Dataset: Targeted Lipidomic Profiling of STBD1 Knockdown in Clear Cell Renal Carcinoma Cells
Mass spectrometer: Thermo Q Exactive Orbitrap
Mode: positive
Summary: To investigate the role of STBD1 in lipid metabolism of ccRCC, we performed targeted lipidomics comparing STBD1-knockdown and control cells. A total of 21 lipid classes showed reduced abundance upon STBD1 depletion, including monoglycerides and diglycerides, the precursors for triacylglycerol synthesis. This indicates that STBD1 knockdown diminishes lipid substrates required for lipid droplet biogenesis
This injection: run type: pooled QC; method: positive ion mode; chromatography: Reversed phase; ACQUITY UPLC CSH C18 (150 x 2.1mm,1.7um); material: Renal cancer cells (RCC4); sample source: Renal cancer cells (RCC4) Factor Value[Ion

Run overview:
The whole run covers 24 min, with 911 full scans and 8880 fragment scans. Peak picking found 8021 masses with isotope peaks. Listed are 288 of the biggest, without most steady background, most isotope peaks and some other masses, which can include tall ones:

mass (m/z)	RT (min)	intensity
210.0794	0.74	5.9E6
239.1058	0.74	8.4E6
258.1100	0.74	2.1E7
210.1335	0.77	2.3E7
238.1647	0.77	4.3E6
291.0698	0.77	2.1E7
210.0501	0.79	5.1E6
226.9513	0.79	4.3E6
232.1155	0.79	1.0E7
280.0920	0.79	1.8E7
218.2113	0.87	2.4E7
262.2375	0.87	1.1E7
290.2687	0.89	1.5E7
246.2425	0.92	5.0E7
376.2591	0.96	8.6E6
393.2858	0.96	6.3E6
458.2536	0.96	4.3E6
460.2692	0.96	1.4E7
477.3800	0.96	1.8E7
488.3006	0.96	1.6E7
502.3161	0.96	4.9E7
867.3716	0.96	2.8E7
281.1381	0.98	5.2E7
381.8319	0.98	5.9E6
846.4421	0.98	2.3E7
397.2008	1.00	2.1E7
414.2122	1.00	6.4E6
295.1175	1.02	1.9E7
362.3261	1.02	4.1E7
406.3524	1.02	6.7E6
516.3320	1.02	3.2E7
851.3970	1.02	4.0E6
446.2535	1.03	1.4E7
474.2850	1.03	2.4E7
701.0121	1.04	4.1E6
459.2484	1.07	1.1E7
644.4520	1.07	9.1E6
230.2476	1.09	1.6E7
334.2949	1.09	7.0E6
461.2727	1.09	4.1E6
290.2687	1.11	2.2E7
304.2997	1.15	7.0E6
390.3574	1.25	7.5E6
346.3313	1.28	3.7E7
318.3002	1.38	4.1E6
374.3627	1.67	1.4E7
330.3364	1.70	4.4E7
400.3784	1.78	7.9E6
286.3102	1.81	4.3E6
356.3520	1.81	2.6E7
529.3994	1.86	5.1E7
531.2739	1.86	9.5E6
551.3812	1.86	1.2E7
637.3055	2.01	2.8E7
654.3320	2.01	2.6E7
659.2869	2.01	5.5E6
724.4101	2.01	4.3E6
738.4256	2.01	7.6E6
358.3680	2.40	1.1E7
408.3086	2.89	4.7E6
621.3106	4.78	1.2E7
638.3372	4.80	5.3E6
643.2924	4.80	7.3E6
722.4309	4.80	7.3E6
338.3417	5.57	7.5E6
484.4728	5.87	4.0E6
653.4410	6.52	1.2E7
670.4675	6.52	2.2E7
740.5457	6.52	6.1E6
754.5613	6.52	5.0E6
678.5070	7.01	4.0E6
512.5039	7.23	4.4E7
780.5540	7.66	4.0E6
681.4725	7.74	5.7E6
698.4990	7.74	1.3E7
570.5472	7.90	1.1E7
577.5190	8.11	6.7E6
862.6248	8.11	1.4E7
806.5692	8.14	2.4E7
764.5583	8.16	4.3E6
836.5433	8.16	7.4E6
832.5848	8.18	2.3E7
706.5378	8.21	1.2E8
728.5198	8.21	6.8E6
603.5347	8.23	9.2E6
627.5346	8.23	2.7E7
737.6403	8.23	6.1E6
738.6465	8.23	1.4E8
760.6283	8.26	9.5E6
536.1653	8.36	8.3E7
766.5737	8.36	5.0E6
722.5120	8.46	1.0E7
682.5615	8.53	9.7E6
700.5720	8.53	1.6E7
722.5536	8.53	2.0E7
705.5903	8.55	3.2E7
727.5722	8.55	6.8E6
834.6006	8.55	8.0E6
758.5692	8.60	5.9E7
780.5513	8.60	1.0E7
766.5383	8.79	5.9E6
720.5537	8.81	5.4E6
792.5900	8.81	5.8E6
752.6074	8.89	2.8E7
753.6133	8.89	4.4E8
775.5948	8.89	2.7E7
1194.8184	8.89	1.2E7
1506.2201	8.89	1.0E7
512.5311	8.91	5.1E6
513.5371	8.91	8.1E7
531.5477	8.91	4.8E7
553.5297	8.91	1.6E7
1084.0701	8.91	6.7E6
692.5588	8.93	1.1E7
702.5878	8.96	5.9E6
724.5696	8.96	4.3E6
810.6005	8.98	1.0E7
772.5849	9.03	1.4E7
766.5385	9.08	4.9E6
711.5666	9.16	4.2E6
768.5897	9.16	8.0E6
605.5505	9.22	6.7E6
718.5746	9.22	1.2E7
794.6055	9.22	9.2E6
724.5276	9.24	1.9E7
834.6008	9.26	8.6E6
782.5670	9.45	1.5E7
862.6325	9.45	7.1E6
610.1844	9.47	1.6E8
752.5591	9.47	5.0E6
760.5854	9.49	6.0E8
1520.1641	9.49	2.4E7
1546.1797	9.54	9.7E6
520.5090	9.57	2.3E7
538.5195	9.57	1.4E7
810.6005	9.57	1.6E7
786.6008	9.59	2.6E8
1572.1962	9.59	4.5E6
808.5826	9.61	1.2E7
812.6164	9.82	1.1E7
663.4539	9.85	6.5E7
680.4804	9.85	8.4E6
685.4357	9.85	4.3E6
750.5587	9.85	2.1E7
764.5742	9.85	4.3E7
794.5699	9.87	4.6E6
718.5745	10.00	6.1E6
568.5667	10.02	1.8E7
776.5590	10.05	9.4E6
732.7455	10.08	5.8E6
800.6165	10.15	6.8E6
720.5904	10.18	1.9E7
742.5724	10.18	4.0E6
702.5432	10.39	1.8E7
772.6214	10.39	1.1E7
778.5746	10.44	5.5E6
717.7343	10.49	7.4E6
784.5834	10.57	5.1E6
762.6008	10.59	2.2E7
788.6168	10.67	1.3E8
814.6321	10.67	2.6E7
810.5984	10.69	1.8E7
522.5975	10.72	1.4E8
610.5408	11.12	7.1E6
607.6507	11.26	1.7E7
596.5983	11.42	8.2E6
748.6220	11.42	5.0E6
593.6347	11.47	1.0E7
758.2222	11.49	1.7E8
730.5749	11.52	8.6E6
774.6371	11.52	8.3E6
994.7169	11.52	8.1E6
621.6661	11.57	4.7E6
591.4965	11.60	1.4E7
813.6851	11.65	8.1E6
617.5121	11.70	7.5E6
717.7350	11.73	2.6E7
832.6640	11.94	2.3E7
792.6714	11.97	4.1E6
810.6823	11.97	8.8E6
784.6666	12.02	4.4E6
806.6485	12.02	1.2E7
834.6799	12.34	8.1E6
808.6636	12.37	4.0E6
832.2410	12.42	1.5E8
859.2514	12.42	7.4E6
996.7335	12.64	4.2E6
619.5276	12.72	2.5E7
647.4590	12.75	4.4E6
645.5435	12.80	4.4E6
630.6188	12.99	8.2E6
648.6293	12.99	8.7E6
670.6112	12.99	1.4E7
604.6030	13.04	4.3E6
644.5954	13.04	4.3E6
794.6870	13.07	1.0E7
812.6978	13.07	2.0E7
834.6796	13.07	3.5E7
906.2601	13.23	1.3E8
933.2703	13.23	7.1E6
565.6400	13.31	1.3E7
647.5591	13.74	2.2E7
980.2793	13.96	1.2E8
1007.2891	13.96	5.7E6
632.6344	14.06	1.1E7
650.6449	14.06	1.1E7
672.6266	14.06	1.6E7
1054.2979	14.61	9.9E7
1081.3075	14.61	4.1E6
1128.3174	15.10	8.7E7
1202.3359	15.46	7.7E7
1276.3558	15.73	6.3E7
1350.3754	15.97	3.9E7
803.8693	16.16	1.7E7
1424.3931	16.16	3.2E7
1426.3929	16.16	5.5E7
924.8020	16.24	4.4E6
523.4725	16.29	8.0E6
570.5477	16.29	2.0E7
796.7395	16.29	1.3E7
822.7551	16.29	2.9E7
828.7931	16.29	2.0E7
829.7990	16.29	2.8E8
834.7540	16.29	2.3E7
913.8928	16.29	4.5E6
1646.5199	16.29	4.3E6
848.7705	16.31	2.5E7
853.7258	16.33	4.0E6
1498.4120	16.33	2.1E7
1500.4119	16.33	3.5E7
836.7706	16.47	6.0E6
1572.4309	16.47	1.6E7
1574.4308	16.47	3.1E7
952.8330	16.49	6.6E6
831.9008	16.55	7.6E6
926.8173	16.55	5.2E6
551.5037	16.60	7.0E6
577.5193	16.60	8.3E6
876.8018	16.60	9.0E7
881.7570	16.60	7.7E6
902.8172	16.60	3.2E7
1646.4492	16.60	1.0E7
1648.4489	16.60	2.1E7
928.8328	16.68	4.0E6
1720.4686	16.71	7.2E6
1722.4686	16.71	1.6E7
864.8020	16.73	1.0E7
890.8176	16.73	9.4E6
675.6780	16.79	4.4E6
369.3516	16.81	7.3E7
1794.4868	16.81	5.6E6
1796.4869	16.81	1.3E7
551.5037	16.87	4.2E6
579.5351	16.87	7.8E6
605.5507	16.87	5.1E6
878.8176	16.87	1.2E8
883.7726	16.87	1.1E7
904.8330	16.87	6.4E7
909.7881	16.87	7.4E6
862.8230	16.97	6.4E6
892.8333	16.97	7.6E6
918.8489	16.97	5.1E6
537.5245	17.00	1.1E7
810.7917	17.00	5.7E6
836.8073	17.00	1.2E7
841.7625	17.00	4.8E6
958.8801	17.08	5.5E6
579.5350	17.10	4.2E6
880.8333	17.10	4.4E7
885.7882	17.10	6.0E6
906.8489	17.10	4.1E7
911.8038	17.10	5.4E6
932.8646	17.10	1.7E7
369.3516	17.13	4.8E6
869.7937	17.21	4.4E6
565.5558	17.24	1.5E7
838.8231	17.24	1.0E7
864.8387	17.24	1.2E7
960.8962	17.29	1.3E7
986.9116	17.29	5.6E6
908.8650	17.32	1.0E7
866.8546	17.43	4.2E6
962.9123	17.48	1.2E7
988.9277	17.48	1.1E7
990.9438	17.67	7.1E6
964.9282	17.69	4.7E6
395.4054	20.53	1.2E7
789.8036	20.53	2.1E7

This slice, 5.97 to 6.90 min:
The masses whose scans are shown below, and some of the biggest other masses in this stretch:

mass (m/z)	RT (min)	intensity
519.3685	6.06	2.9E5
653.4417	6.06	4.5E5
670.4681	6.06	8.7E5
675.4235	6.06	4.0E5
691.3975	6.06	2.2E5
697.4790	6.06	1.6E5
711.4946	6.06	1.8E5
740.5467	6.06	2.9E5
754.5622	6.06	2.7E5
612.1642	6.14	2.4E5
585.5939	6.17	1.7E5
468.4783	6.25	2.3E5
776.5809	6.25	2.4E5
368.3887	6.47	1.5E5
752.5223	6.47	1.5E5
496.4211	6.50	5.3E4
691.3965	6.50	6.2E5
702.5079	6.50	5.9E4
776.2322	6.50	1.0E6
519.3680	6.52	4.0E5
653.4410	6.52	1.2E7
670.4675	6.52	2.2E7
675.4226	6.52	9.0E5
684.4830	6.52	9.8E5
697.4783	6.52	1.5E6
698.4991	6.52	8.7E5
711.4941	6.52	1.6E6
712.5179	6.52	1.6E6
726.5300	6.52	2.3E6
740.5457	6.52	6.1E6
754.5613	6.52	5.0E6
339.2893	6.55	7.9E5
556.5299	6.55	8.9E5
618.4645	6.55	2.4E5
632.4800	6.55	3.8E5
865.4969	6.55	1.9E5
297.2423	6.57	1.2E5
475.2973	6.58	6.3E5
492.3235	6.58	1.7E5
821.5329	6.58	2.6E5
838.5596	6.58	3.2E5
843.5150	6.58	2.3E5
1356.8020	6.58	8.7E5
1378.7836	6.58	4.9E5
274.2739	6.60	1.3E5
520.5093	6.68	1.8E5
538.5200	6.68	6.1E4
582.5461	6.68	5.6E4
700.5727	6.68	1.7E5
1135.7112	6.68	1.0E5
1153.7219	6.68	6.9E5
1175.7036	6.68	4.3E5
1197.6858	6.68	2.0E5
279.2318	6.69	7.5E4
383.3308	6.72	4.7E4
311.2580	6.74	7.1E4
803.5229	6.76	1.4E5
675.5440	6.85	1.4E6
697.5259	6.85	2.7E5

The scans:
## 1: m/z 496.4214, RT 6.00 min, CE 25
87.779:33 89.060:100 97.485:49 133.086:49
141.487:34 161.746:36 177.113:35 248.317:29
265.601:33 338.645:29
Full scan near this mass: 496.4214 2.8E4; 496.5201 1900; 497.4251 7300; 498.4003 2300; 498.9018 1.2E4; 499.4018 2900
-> Tentatively 3,6,9,12,15,18-Hexaoxadotriacontan-1-ol, CCCCCCCCCCCCCCOCCOCCOCCOCCOCCOCCO or a related isomer (C26H54O7, [M+NH4]+). Some main peaks are unassigned, so the spectrum may be mixed.

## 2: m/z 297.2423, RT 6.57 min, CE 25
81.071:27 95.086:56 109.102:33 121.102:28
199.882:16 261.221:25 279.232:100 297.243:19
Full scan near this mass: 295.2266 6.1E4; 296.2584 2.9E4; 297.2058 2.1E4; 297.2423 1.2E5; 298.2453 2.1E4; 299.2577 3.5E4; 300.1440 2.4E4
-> The ion is C18H33O3+. Estimated probability 1.00.
Assigned peaks:
81.071: C6H9+
95.086: C7H11+
109.102: C8H13+ (loss of C10H20O3)
121.102: C9H13+ (loss of C9H20O3)
297.243: C18H33O3+ precursor

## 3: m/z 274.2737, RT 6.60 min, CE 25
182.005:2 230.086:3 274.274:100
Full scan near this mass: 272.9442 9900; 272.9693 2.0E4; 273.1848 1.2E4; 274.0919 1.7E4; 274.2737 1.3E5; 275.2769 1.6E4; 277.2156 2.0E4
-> Ion formula probably C16H36NO2+. This scan alone may not settle the call.

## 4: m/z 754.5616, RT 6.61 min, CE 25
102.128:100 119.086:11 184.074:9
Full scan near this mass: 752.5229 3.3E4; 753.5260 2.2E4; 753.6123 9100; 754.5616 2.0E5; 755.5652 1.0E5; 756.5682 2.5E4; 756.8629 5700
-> Tentative formulas, best first: C46H76NO7+, score 0.77. The first would be C46H75NO7 as [M+H]+. Under C46H76NO7+: assigned product ions: 119.086 C9H11+, 102.128 C6H16N+.

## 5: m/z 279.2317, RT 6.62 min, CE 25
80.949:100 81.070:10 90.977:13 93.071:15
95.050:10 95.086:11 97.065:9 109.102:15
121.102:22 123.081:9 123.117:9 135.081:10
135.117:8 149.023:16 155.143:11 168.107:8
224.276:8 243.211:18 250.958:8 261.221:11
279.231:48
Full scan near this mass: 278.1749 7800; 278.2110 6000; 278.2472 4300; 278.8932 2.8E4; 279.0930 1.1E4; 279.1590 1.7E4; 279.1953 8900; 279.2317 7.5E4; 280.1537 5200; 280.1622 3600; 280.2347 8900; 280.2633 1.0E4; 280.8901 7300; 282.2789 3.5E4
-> The ion is C18H31O2+.

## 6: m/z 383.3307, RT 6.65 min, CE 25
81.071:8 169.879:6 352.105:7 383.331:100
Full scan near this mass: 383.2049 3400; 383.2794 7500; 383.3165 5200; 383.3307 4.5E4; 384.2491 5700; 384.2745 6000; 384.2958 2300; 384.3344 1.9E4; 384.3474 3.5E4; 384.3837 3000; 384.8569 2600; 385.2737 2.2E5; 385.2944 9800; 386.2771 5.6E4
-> Ion formula probably C27H43O+. This scan alone may not settle the call.

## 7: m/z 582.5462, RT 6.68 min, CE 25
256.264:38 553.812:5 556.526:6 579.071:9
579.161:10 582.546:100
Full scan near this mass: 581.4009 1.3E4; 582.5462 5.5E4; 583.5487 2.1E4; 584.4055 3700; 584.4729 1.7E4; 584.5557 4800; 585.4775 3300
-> The ion is C36H72NO4+.

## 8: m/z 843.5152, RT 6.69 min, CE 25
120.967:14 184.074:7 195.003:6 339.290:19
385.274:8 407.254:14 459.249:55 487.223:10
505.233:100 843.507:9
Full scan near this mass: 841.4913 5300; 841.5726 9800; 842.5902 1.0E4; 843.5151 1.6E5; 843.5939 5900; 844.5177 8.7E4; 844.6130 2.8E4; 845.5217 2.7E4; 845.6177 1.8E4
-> The ion is C46H77NaO10P+.

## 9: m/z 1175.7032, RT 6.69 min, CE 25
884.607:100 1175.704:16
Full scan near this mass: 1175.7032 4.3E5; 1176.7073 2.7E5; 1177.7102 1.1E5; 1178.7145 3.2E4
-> The ion is C57H104N2NaO21+.

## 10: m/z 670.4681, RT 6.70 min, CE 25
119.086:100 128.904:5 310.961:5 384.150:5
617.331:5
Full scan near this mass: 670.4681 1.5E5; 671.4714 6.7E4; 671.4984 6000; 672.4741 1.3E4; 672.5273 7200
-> Ion formula probably C40H64NO7+. Estimated probability 0.78.
Assigned peaks:
119.086: C9H11+

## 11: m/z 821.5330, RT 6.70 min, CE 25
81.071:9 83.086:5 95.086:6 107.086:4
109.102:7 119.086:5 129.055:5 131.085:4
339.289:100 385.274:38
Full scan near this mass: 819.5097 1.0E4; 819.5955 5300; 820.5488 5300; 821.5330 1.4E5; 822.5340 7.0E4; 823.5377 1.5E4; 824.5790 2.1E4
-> Comes out with scan 8, and the two masses fit one molecule, C46H77O10P, as [M+Na]+ there and [M+H]+ here. That would make the ion C46H78O10P+.

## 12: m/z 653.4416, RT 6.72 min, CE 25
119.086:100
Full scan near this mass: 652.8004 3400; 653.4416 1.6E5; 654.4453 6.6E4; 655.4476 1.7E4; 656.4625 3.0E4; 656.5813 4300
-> Comes out with scan 10, and the two masses fit one molecule, C40H60O7, as [M+NH4]+ there and [M+H]+ here. The ion is then C40H61O7+.
Assigned peaks:
119.086: C9H11+

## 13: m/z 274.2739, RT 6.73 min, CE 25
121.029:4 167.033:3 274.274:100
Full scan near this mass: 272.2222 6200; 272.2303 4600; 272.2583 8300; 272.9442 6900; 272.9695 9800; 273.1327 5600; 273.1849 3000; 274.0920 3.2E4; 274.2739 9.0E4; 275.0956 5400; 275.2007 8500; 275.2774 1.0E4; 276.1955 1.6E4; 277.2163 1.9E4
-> Ion formula probably C16H36NO2+. This scan alone may not settle the call.

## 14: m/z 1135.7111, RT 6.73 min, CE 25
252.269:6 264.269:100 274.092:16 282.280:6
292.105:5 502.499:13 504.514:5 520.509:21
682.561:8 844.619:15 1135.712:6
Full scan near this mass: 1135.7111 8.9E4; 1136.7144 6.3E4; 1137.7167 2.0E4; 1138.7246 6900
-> Ion formula probably C57H103N2O20+.

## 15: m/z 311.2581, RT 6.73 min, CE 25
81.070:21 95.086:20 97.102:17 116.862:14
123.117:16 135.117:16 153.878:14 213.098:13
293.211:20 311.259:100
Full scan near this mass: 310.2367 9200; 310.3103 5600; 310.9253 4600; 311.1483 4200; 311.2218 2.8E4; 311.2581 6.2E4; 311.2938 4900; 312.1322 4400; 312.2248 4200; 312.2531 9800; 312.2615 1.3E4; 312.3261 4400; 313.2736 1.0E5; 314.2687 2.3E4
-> The ion is C19H35O3+. Estimated probability 0.93.
Candidates, with the chance of each:
Avocadene 1-acetate, C=CCCCCCCCCCCCC(O)CC(O)COC(C)=O as [M+H-H2O]+, p=0.11
2-hydroxyheptadeca-3,16-dienyl acetate, C=CCCCCCCCCCCCC=CC(O)COC(C)=O as [M+H]+, p=0.06
not listed, p=0.83
Assigned peaks:
81.070: C6H9+
95.086: C7H11+
97.102: C7H13+
123.117: C9H15+ (loss of C10H20O3)
135.117: C10H15+ (loss of C9H20O3)
311.259: C19H35O3+ precursor

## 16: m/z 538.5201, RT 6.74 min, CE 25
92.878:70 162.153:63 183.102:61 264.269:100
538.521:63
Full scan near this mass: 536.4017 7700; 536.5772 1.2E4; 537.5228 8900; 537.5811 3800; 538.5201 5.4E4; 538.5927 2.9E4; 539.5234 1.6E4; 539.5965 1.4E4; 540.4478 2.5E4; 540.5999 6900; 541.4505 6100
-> Ion formula probably C34H68NO3+. This scan alone may not settle the call.

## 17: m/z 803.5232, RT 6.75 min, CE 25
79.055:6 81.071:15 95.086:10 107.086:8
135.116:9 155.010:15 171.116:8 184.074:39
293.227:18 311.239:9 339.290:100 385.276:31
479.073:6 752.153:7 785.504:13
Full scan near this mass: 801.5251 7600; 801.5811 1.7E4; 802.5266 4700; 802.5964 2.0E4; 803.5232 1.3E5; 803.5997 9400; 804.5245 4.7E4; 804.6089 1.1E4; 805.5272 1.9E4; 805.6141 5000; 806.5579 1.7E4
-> Low-mass fragments fit 107.086 C8H11+, 95.086 C7H11+, 81.071 C6H9+, 79.055 C6H7+.

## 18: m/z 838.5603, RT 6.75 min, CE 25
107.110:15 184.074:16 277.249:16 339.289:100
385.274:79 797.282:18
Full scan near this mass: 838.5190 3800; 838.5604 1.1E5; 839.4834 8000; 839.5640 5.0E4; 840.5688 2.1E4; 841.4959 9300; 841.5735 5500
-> Appears at about the same time as scan 8, and the two masses fit one molecule, C46H77O10P, as [M+Na]+ there and [M+NH4]+ here. That would make the ion C46H81NO10P+.

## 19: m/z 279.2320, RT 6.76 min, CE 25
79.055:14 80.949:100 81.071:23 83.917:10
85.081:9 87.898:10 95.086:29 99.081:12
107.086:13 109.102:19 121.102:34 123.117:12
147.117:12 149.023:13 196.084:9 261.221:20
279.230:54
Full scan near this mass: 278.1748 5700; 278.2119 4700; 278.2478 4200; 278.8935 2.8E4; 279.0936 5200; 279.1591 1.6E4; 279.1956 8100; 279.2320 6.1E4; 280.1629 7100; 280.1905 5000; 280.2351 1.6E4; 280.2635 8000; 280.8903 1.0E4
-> Low-mass fragments fit 123.117 C9H15+, 121.102 C9H13+, 109.102 C8H13+, 107.086 C8H11+, 99.081 C6H11O+, 95.086 C7H11+, 81.071 C6H9+, 79.055 C6H7+. The spectrum may be mixed.

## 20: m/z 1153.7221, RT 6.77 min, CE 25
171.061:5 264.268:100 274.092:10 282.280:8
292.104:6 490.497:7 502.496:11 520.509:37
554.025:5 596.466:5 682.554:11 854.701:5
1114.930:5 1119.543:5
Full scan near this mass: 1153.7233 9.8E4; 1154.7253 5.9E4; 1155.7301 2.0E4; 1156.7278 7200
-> Elutes with scan 9, and the two masses fit one molecule, C57H104N2O21, as [M+Na]+ there and [M+H]+ here. The ion is then C57H105N2O21+.

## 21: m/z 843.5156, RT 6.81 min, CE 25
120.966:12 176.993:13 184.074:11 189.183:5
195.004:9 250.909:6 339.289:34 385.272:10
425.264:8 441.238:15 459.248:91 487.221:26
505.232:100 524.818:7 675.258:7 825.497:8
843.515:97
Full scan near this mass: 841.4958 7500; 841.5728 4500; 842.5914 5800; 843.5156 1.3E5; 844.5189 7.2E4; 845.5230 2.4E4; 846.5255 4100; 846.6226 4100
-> The ion is C46H77NaO10P+. Estimated probability 0.98.
Assigned peaks:
176.993: C3H7NaO5P+
195.004: C3H9NaO6P+
339.289: C19H40NaO3+
843.515: C46H77NaO10P+ precursor

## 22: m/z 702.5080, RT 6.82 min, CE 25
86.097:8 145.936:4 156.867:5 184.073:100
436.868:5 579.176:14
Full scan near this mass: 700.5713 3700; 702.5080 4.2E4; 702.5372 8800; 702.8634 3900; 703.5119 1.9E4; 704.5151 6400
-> Lipid: PC 30:2 (C38H72NO8P, [M+H]+). Only the total of carbons and double bonds is known.
Assigned peaks:
86.097: C5H12N+
184.073: C5H15NO4P+

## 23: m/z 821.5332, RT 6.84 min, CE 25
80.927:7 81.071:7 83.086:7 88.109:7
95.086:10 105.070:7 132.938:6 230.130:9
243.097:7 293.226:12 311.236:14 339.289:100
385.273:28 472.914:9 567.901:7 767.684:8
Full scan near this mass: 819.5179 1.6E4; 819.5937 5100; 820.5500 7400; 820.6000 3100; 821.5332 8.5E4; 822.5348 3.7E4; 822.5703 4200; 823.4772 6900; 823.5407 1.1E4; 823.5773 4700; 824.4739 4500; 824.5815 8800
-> Elutes with scan 8, and together they fit one molecule, C46H77O10P, as [M+Na]+ there and [M+H]+ here. That would make the ion C46H78O10P+.

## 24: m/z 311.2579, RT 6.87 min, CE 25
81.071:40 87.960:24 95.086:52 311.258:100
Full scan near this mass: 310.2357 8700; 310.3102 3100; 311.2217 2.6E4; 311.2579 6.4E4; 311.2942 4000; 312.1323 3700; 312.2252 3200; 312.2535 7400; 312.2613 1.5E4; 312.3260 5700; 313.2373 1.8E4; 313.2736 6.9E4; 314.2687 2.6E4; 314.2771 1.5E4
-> Ion formula probably C19H35O3+. Estimated probability 0.90.
Candidates for C19H34O3 [M+H]+, with the chance of each:
2-Hydroxysterculic acid, CCCCCCCCC1=C(CCCCCCC(O)C(=O)O)C1, p=0.21
not listed, p=0.79
Assigned peaks:
81.071: C6H9+
95.086: C7H11+
311.258: C19H35O3+ precursor

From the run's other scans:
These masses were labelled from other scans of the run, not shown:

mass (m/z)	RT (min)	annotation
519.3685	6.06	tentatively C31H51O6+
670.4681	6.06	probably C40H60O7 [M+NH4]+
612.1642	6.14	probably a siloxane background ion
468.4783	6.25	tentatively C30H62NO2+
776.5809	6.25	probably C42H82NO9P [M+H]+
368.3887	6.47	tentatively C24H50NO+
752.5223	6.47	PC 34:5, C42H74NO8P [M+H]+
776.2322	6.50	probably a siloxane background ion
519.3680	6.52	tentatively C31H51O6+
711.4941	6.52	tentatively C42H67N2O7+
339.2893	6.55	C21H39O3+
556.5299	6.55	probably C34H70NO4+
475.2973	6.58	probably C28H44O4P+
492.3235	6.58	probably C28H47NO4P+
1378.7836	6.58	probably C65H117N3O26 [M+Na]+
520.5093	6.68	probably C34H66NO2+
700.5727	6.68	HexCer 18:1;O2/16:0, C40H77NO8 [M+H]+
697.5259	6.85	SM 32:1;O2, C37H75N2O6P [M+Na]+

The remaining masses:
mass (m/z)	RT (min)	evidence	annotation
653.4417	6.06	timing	probably [M+H]+ of the molecule that gives 670.4681 (C40H60O7)
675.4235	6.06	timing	probably [M+Na]+ of the molecule that gives 670.4681 (C40H60O7)
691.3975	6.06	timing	probably [M+K]+ of the molecule that gives 670.4681 (C40H60O7)
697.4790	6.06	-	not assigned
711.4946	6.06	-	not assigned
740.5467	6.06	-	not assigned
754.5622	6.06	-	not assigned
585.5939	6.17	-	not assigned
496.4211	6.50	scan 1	tentatively 3,6,9,12,15,18-Hexaoxadotriacontan-1-ol or an isomer, C26H54O7 [M+NH4]+ (the spectrum may be mixed), usually a lab contaminant
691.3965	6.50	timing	probably [M+K]+ of the molecule that gives 670.4675 (tentatively C40H60O7)
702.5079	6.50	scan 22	PC 30:2, C38H72NO8P [M+H]+
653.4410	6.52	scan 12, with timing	probably [M+H]+ of the molecule that gives 670.4675 (tentatively C40H60O7)
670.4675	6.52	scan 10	tentatively C40H64NO7+, which with 653.4410, 675.4226 and 691.3965 fits [M+NH4]+ of C40H60O7
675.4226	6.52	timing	probably [M+Na]+ of the molecule that gives 670.4675 (tentatively C40H60O7)
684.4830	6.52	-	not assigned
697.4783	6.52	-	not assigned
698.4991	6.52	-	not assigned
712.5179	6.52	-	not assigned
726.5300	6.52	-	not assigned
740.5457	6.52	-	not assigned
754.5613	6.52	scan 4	not assigned
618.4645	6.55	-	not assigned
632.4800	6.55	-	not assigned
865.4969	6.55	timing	probably [M+2Na-H]+ of the molecule that gives 838.5596 (C46H77O10P)
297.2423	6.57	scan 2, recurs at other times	C18H33O3+ (perhaps background, or a peak's tail)
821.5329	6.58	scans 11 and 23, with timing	probably [M+H]+ of the molecule that gives 838.5596 (C46H77O10P)
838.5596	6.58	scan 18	probably C46H81NO10P+, which with 821.5329, 843.5150 and 865.4969 fits [M+NH4]+ of C46H77O10P
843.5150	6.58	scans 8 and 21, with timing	probably [M+Na]+ of the molecule that gives 838.5596 (C46H77O10P)
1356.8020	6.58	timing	probably [M+H]+ of the molecule that gives 1378.7836 (C65H117N3O26)
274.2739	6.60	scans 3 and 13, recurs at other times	tentatively C16H36NO2+ (perhaps background, or a peak's tail)
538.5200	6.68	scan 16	tentatively C34H68NO3+
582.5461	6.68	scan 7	probably C36H72NO4+
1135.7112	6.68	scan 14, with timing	probably [M+H-H2O]+ of the molecule that gives 1153.7219 (C57H104N2O21)
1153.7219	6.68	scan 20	probably C57H105N2O21+, which with 1175.7036, 1135.7112 and 1197.6858 fits [M+H]+ of C57H104N2O21
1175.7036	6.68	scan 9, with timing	probably [M+Na]+ of the molecule that gives 1153.7219 (C57H104N2O21)
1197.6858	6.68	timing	probably [M+2Na-H]+ of the molecule that gives 1153.7219 (C57H104N2O21)
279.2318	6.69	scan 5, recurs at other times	probably C18H31O2+ (perhaps background, or a peak's tail)
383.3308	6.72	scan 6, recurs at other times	tentatively C27H43O+ (perhaps background, or a peak's tail)
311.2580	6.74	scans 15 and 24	C19H35O3+
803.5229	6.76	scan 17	not assigned
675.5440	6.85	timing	probably [M+H]+ of the molecule that gives 697.5259 (SM 32:1;O2)

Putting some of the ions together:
- At 6.06 min, 4 masses probably come from one molecule, C40H60O7: 670.4681 [M+NH4]+, 653.4417 [M+H]+, 675.4235 [M+Na]+ and 691.3975 [M+K]+.
- At 6.52 min, 4 masses probably come from one molecule, C40H60O7: 670.4675 [M+NH4]+, 653.4410 [M+H]+, 675.4226 [M+Na]+ and 691.3965 [M+K]+.
- At 6.58 min, 2 masses probably come from one molecule, C65H117N3O26: 1378.7836 [M+Na]+ and 1356.8020 [M+H]+.
- At 6.58 min, 4 masses probably come from one molecule, C46H77O10P: 838.5596 [M+NH4]+, 821.5329 [M+H]+, 843.5150 [M+Na]+ and 865.4969 [M+2Na-H]+.
- At 6.68 min, 4 masses probably come from one molecule, C57H104N2O21: 1153.7219 [M+H]+, 1175.7036 [M+Na]+, 1135.7112 [M+H-H2O]+ and 1197.6858 [M+2Na-H]+.
- At 6.85 min, 2 masses probably come from one molecule, SM 32:1;O2 (C37H75N2O6P): 697.5259 [M+Na]+ and 675.5440 [M+H]+.